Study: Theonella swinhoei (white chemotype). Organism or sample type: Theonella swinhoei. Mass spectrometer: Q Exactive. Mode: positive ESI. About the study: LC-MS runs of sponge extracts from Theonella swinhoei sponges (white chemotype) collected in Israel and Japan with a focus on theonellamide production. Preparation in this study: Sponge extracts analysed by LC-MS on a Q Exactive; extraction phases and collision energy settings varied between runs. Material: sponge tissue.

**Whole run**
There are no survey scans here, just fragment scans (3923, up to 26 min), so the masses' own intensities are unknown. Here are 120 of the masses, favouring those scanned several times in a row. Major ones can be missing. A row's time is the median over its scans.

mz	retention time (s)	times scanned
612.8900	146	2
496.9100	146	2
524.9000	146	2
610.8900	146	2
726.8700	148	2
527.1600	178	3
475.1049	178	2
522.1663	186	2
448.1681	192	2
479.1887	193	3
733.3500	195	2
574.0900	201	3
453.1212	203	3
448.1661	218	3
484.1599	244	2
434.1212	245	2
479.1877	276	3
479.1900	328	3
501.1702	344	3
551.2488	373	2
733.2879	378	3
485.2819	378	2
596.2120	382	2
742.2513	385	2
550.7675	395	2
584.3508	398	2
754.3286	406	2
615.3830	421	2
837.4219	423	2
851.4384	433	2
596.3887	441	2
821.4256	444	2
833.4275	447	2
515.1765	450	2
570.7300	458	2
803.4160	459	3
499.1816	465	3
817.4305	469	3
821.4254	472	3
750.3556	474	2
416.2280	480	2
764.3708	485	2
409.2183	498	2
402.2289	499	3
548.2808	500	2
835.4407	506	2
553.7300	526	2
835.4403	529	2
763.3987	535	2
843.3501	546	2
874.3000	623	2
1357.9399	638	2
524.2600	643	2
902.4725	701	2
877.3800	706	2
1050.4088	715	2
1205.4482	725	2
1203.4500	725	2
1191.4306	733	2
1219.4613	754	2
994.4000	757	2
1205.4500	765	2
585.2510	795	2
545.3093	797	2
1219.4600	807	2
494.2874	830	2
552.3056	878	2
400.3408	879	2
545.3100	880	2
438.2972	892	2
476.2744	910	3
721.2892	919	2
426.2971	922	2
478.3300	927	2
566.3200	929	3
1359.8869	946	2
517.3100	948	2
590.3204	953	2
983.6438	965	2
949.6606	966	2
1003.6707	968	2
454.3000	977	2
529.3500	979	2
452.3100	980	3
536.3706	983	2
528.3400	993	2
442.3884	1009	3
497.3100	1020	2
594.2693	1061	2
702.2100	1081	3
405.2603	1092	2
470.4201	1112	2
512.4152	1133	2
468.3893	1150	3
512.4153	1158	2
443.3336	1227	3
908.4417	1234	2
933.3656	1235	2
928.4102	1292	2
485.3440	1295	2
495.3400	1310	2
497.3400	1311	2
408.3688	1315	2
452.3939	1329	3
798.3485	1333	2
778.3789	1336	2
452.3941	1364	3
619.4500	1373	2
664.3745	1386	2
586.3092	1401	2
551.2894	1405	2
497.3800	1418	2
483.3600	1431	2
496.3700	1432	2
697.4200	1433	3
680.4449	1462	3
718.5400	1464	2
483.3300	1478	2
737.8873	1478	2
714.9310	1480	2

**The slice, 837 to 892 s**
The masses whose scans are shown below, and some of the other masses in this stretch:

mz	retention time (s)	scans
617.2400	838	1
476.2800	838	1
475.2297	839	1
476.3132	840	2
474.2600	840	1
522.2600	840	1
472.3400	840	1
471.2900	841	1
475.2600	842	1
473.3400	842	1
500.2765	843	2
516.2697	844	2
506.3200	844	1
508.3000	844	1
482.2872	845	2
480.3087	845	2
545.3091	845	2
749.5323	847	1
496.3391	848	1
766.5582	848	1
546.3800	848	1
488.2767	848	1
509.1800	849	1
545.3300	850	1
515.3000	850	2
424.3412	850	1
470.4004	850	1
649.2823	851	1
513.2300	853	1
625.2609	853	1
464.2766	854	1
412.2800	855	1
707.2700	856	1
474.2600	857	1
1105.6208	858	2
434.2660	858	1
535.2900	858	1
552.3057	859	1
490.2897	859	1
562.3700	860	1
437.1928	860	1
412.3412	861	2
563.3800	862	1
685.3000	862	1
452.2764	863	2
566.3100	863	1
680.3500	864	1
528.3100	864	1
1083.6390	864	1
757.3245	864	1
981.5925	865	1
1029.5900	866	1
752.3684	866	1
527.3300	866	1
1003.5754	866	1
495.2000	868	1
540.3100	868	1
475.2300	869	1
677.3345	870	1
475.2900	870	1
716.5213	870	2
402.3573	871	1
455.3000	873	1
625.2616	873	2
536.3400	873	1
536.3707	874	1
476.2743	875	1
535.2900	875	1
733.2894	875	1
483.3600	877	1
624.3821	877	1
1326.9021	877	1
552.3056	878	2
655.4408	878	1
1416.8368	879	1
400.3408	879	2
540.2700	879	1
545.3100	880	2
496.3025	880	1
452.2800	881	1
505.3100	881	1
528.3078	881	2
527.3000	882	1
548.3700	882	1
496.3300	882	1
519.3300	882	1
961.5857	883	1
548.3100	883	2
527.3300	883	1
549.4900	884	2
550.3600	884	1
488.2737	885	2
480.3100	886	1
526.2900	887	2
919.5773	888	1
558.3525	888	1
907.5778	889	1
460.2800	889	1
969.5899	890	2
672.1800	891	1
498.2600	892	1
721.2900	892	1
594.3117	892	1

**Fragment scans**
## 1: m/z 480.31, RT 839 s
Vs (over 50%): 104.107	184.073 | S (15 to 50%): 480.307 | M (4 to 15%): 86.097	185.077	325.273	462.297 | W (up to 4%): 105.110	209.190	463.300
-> [M+H]+ of LPC 15:1, C23H46NO7P (rule-based lipid annotation).
Peaks: m/z 480.307 C23H47NO7P+ (precursor) | m/z 184.073 C5H15NO4P+ | m/z 104.107 C5H14NO+ | m/z 86.097 C5H12N+

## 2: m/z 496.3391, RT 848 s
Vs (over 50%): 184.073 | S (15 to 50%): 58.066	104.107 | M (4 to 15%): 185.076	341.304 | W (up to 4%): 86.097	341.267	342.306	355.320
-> [M+H]+ of LPC 16:0, C24H50NO7P (rule-based lipid annotation).
Peaks: m/z 184.073 C5H15NO4P+ | m/z 104.107 C5H14NO+ | m/z 58.066 C3H8N+

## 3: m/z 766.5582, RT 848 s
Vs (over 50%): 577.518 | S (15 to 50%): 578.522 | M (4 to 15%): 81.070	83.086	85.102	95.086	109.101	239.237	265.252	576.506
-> PG 34:1, C40H77O10P, [M+NH4]+; phosphatidylglycerol (or its isomer BMP) by its class-specific fragments.
Peaks: m/z 239.237 C16H31O+ | m/z 109.101 C8H13+ | m/z 95.086 C7H11+ | m/z 85.102 C6H13+ | m/z 83.086 C6H11+ | m/z 81.070 C6H9+

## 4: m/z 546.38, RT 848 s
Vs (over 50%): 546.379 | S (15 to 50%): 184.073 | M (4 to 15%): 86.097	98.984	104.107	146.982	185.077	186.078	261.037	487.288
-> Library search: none. Formula: undetermined. By mass alone: 104.107 C5H14NO+, 86.097 C5H12N+.

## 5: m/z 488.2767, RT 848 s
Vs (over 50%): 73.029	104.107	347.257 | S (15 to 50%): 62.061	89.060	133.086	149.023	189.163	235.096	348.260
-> Fragments are those of a lysophosphatidylethanolamine. Mass fits LPE 19:4, C24H42NO7P, as [M+H]+.
Peaks: m/z 149.023 C8H5O3+ | m/z 73.029 C3H5O2+ | m/z 62.061 C2H8NO+

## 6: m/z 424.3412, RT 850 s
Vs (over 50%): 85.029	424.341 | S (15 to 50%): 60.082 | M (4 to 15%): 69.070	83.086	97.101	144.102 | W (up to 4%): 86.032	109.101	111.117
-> Lipid CAR 18:2 (C25H45NO4, [M+H]+), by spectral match.
Peaks: m/z 424.341 C25H46NO4+ (precursor) | m/z 144.102 C7H14NO2+ | m/z 111.117 C8H15+ | m/z 109.101 C8H13+ | m/z 97.101 C7H13+ | m/z 85.029 C4H5O2+ | m/z 83.086 C6H11+ | m/z 69.070 C5H9+ | m/z 60.082 C3H10N+

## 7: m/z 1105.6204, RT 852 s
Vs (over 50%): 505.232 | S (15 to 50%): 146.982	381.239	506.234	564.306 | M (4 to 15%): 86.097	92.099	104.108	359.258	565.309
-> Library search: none. Formula: undetermined. By mass alone: 104.108 C5H14NO+, 86.097 C5H12N+.

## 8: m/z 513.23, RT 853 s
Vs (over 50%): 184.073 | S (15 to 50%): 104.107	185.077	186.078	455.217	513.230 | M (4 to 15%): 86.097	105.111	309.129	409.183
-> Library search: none. Formula: undetermined. By mass alone: 104.107 C5H14NO+, 86.097 C5H12N+.

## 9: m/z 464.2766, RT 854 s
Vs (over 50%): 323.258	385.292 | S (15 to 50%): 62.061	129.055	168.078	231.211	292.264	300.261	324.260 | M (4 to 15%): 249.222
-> lysophosphatidylethanolamine; LPE 17:2; C22H42NO7P; [M+H]+.
Peaks: m/z 323.258 C20H35O3+ (C2H8NO4P lost) | m/z 292.264 C19H34NO+ (C3H9O6P lost) | m/z 249.222 C17H29O+ | m/z 231.211 C17H27+ | m/z 168.078 C5H15NO3P+ | m/z 129.055 C6H9O3+ | m/z 62.061 C2H8NO+

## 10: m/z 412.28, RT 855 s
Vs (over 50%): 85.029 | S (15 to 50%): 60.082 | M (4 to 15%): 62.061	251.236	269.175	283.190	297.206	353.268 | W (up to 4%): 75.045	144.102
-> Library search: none. Formula: undetermined. By mass alone: 85.029 C4H5O2+, 62.061 C2H8NO+, 60.082 C3H10N+.

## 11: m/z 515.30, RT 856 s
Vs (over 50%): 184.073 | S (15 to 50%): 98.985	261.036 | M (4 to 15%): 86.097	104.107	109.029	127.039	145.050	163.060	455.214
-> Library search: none. Formula: undetermined. By mass alone: 127.039 C6H7O3+, 109.029 C6H5O2+, 104.107 C5H14NO+.

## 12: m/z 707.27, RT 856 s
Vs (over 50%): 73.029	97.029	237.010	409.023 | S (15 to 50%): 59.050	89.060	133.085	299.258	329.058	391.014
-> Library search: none. Formula: undetermined. By mass alone: 97.029 C5H5O2+, 89.060 C4H9O2+, 73.029 C3H5O2+, 59.050 C3H7O+.

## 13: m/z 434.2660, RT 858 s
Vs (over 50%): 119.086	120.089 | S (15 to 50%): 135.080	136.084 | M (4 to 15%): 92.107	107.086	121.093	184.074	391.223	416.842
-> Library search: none. Formula: undetermined. By mass alone: 119.086 C9H11+, 107.086 C8H11+.

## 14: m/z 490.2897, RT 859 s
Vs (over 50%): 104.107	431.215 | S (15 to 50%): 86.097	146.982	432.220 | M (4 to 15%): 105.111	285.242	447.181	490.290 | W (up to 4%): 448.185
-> C22H46NO7P, seen as [M+Na]+: LPC 14:0.
Peaks: m/z 490.290 C22H46NNaO7P+ (precursor) | m/z 146.982 C2H5NaO4P+ | m/z 104.107 C5H14NO+ | m/z 86.097 C5H12N+

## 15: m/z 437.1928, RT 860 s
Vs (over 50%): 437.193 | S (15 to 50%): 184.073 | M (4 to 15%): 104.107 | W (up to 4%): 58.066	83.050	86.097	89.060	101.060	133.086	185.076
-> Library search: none. Formula: undetermined. By mass alone: 104.107 C5H14NO+, 101.060 C5H9O2+, 83.050 C5H7O+, 58.066 C3H8N+.

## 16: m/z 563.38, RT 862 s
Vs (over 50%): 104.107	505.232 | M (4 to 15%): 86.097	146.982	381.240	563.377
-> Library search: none. Formula: undetermined. By mass alone: 104.107 C5H14NO+, 86.097 C5H12N+.

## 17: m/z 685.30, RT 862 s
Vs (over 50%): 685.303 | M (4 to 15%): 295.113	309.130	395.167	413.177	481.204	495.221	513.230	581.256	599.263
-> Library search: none. Formula: undetermined.

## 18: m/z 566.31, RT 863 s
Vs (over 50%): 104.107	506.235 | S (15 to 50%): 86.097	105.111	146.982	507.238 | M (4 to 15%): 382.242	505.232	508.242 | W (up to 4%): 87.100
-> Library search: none. Formula: undetermined. By mass alone: 104.107 C5H14NO+, 86.097 C5H12N+.

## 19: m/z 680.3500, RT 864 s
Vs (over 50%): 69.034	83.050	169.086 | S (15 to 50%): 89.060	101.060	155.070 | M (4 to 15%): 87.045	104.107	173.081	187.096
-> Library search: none. Formula: undetermined. By mass alone: 104.107 C5H14NO+, 101.060 C5H9O2+, 89.060 C4H9O2+, 87.045 C4H7O2+, 83.050 C5H7O+, 69.034 C4H5O+.

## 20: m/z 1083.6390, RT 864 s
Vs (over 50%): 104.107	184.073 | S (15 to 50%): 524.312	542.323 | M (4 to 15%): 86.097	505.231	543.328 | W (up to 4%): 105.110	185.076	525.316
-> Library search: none. Formula: undetermined. By mass alone: 104.107 C5H14NO+, 86.097 C5H12N+.

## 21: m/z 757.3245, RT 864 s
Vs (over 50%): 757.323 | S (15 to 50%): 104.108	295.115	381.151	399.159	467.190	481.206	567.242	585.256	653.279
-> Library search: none. Formula: undetermined. By mass alone: 104.108 C5H14NO+.

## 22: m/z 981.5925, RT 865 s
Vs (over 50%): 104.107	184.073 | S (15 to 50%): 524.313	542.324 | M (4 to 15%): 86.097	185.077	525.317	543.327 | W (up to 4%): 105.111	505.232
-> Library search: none. Formula: undetermined. By mass alone: 104.107 C5H14NO+, 86.097 C5H12N+.

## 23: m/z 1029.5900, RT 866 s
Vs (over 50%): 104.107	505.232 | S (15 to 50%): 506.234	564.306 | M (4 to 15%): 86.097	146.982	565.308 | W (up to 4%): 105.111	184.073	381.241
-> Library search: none. Formula: undetermined. By mass alone: 104.107 C5H14NO+, 86.097 C5H12N+.

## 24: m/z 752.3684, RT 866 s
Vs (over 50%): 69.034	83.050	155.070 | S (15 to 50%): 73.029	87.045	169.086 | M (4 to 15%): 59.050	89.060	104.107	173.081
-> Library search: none. Formula: undetermined. By mass alone: 104.107 C5H14NO+, 89.060 C4H9O2+, 87.045 C4H7O2+, 83.050 C5H7O+, 73.029 C3H5O2+, 69.034 C4H5O+, 59.050 C3H7O+.

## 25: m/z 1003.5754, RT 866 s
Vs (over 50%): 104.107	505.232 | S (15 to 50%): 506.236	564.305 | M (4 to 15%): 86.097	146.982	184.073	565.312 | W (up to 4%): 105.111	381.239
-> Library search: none. Formula: undetermined. By mass alone: 104.107 C5H14NO+, 86.097 C5H12N+.

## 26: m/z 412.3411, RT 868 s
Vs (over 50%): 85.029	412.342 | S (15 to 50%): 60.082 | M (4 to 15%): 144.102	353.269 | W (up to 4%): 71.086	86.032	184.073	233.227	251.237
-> CAR 17:1, C24H45NO4, [M+H]+; acylcarnitine by its class-specific fragments.
Peaks: m/z 412.342 C24H46NO4+ (precursor) | m/z 353.269 C21H37O4+ (C3H9N lost) | m/z 144.102 C7H14NO2+ | m/z 85.029 C4H5O2+ | m/z 60.082 C3H10N+

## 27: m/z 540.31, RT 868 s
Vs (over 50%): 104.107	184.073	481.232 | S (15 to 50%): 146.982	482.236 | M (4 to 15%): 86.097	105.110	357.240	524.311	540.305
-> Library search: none. Formula: undetermined. By mass alone: 104.107 C5H14NO+, 86.097 C5H12N+.

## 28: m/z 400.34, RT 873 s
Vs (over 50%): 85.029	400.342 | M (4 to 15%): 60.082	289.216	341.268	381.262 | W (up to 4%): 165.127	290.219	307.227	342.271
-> Lipid: CAR 16:0 (C23H45NO4, [M+H]+).
Peaks: m/z 400.342 C23H46NO4+ (precursor) | m/z 85.029 C4H5O2+ | m/z 60.082 C3H10N+

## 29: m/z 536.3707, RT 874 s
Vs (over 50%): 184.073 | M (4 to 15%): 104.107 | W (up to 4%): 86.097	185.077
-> Fragments are those of a lysophosphatidylcholine. Mass fits LPC 19:1, C27H54NO7P, as [M+H]+.
Peaks: m/z 184.073 C5H15NO4P+ | m/z 104.107 C5H14NO+

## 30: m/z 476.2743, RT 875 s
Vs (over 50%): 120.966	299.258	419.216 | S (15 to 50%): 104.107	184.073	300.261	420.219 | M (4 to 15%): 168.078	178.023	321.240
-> [M+H]+ of LPC 15:3, C23H42NO7P (rule-based lipid annotation).
Peaks: m/z 184.073 C5H15NO4P+ | m/z 168.078 C5H15NO3P+ | m/z 104.107 C5H14NO+

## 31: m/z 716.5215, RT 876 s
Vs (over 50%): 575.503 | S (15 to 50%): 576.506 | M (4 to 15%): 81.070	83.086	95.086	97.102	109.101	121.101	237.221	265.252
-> Lipid: PE 34:2 (C39H74NO8P, [M+H]+).
Peaks: m/z 575.503 C37H67O4+ (C2H8NO4P lost) | m/z 237.221 C16H29O+ | m/z 121.101 C9H13+ | m/z 109.101 C8H13+ | m/z 97.102 C7H13+ | m/z 95.086 C7H11+ | m/z 83.086 C6H11+ | m/z 81.070 C6H9+

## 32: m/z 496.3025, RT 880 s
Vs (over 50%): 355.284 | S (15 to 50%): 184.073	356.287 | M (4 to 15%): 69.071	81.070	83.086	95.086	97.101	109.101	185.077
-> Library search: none. Formula: undetermined. By mass alone: 109.101 C8H13+, 97.101 C7H13+, 95.086 C7H11+, 83.086 C6H11+, 81.070 C6H9+, 69.071 C5H9+.

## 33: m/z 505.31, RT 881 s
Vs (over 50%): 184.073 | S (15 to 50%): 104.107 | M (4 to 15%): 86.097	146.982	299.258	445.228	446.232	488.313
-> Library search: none. Formula: undetermined. By mass alone: 104.107 C5H14NO+, 86.097 C5H12N+.

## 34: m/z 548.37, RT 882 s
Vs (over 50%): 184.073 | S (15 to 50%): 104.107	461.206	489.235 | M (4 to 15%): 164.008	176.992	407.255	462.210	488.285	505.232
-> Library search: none. Formula: undetermined. By mass alone: 104.107 C5H14NO+.

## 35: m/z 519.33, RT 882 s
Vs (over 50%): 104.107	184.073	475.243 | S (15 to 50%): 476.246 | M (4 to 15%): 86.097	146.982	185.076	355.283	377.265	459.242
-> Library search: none. Formula: undetermined. By mass alone: 104.107 C5H14NO+, 86.097 C5H12N+.

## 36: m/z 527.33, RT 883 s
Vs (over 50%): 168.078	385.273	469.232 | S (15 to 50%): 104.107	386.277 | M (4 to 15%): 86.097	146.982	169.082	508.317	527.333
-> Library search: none. Formula: undetermined. By mass alone: 104.107 C5H14NO+, 86.097 C5H12N+.

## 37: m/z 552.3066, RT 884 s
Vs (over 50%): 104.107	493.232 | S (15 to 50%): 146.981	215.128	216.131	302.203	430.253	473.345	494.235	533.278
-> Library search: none. Formula: undetermined. By mass alone: 104.107 C5H14NO+.

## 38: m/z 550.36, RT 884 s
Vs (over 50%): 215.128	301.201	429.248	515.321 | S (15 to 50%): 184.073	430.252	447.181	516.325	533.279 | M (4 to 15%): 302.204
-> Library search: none. Formula: undetermined.

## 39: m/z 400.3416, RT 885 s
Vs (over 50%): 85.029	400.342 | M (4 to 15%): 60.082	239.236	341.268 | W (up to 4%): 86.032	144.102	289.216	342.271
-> CAR 16:0, C23H45NO4, [M+H]+ (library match). Class: acylcarnitine.
Peaks: m/z 400.342 C23H46NO4+ (precursor) | m/z 144.102 C7H14NO2+ | m/z 85.029 C4H5O2+ | m/z 60.082 C3H10N+

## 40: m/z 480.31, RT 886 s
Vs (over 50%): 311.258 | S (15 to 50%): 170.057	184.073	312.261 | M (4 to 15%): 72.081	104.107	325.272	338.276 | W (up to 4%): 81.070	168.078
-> Fragments are those of a lysophosphatidylcholine. Mass fits LPC 15:1, C23H46NO7P, as [M+H]+.
Peaks: m/z 184.073 C5H15NO4P+ | m/z 170.057 C4H13NO4P+ | m/z 104.107 C5H14NO+ | m/z 72.081 C4H10N+

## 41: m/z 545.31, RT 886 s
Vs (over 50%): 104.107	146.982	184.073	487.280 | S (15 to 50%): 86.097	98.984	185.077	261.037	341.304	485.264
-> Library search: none. Formula: undetermined. By mass alone: 104.107 C5H14NO+, 86.097 C5H12N+.

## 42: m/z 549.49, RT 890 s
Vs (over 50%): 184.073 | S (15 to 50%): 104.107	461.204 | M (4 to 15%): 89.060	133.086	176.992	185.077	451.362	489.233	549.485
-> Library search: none. Formula: undetermined. By mass alone: 133.086 C6H13O3+, 104.107 C5H14NO+, 89.060 C4H9O2+.

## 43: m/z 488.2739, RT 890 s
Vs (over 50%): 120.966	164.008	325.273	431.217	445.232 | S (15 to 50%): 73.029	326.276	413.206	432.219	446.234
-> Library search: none. Formula: undetermined. By mass alone: 73.029 C3H5O2+.

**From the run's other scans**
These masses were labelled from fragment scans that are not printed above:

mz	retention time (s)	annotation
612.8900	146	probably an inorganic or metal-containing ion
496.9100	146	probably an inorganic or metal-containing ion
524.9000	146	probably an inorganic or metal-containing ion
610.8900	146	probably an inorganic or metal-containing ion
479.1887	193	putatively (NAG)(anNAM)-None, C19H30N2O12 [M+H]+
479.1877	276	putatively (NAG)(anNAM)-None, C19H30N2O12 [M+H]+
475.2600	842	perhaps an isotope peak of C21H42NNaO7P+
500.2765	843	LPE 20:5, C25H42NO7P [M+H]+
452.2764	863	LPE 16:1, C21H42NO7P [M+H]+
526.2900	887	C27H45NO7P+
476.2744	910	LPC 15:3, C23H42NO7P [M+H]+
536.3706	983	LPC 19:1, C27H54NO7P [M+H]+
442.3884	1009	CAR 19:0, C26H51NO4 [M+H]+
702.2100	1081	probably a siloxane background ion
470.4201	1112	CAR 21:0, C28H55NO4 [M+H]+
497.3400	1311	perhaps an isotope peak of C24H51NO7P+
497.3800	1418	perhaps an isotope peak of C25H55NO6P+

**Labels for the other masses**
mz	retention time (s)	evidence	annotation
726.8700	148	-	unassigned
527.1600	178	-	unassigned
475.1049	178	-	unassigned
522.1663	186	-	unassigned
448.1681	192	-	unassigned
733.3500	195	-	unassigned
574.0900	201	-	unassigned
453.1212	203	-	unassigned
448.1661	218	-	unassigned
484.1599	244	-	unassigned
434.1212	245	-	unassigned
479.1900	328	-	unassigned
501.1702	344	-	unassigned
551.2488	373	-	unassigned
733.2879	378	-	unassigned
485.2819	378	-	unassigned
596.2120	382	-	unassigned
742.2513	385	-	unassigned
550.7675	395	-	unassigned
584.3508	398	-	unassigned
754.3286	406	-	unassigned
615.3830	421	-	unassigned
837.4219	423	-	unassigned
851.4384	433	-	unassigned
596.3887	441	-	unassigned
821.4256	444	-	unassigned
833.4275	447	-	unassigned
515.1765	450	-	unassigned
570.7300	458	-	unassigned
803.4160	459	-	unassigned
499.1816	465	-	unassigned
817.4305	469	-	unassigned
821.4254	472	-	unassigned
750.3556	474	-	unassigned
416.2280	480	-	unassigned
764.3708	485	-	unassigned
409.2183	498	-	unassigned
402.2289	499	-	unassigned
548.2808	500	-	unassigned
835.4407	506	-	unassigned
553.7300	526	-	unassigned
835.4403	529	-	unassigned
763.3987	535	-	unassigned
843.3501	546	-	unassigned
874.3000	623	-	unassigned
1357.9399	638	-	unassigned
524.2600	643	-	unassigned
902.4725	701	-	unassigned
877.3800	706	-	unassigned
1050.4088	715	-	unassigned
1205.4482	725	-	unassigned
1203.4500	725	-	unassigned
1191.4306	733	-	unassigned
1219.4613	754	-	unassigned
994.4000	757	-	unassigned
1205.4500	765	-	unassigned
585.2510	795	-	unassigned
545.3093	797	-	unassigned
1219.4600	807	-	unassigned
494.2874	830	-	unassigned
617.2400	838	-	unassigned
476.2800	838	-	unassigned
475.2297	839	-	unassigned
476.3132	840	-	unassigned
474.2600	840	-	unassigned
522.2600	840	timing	probably [M+Na]+ of the molecule that gives 500.2765 (LPE 20:5)
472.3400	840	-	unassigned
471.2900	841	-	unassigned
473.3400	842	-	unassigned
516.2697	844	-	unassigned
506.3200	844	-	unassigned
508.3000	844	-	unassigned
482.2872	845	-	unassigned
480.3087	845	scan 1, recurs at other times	LPC 15:1, C23H46NO7P [M+H]+ (perhaps background, or a peak's tail)
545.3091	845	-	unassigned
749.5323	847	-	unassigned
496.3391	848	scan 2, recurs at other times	LPC 16:0, C24H50NO7P [M+H]+ (perhaps background, or a peak's tail)
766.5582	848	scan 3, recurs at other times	PG 34:1 or its isomer BMP, C40H77O10P [M+NH4]+ (perhaps background, or a peak's tail)
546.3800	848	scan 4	unassigned
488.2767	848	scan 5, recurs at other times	LPE 19:4, C24H42NO7P [M+H]+ (perhaps background, or a peak's tail)
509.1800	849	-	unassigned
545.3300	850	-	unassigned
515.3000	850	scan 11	unassigned
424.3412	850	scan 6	putatively CAR 18:2, C25H45NO4 [M+H]+
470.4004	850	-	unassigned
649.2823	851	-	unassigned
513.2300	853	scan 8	unassigned
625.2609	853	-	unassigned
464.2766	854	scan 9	LPE 17:2, C22H42NO7P [M+H]+
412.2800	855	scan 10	unassigned
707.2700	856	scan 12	unassigned
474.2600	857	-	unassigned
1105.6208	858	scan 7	unassigned
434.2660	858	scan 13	unassigned
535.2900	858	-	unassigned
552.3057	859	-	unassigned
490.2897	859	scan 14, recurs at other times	putatively LPC 14:0, C22H46NO7P [M+Na]+ (perhaps background, or a peak's tail)
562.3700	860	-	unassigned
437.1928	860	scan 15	unassigned
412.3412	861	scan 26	CAR 17:1, C24H45NO4 [M+H]+
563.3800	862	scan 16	unassigned
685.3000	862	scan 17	unassigned
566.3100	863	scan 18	unassigned
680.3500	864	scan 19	unassigned
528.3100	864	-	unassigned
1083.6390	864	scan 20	unassigned
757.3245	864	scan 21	unassigned
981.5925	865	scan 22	unassigned
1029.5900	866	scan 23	unassigned
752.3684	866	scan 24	unassigned
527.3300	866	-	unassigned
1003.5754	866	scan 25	unassigned
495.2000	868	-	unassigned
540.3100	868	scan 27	unassigned
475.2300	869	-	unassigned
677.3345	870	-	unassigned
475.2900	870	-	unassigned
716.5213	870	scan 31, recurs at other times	PE 34:2, C39H74NO8P [M+H]+ (perhaps background, or a peak's tail)
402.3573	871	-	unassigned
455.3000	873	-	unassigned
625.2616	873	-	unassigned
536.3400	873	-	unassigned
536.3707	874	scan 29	LPC 19:1, C27H54NO7P [M+H]+
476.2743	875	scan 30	LPC 15:3, C23H42NO7P [M+H]+
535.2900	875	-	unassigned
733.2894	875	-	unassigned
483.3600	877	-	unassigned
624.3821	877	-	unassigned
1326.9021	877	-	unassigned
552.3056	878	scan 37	unassigned
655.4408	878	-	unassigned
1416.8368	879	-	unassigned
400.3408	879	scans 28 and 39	CAR 16:0, C23H45NO4 [M+H]+
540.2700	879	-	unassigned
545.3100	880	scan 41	unassigned
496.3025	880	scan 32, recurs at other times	unassigned (perhaps background, or a peak's tail)
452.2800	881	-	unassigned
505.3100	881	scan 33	unassigned
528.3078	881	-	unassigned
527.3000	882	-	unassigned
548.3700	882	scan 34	unassigned
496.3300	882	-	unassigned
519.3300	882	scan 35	unassigned
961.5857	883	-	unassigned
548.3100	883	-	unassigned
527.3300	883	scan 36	unassigned
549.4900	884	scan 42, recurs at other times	unassigned (perhaps background, or a peak's tail)
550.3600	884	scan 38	unassigned
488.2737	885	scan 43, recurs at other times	unassigned (perhaps background, or a peak's tail)
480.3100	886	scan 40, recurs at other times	LPC 15:1, C23H46NO7P [M+H]+ (perhaps background, or a peak's tail)
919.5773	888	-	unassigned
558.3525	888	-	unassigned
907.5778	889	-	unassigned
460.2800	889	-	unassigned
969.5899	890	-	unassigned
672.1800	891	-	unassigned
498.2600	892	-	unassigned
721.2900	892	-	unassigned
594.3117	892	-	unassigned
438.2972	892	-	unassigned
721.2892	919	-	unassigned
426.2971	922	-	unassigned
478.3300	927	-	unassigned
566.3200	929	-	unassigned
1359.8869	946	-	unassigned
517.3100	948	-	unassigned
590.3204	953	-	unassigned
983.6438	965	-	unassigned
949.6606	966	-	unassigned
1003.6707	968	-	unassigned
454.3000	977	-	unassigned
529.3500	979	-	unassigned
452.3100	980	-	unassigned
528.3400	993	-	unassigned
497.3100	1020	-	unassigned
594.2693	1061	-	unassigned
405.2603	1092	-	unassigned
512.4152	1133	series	likely an ethoxylated polymer, one of a series 44.026 Da apart in neutral mass
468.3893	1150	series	likely an ethoxylated polymer, one of a series 44.026 Da apart in neutral mass
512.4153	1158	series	likely an ethoxylated polymer, one of a series 44.026 Da apart in neutral mass
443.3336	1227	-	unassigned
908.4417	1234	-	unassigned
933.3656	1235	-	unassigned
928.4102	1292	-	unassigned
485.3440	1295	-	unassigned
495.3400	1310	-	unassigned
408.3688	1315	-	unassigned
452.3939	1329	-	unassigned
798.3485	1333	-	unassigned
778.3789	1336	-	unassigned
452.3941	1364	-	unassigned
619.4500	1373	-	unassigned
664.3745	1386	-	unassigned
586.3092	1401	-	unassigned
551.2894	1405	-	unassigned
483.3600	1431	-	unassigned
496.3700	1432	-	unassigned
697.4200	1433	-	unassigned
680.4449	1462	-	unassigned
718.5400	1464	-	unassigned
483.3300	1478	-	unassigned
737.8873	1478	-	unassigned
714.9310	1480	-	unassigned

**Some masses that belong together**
- At 843 s, 2 masses probably come from one molecule, LPE 20:5 (C25H42NO7P): 500.2765 [M+H]+ and 522.2600 [M+Na]+.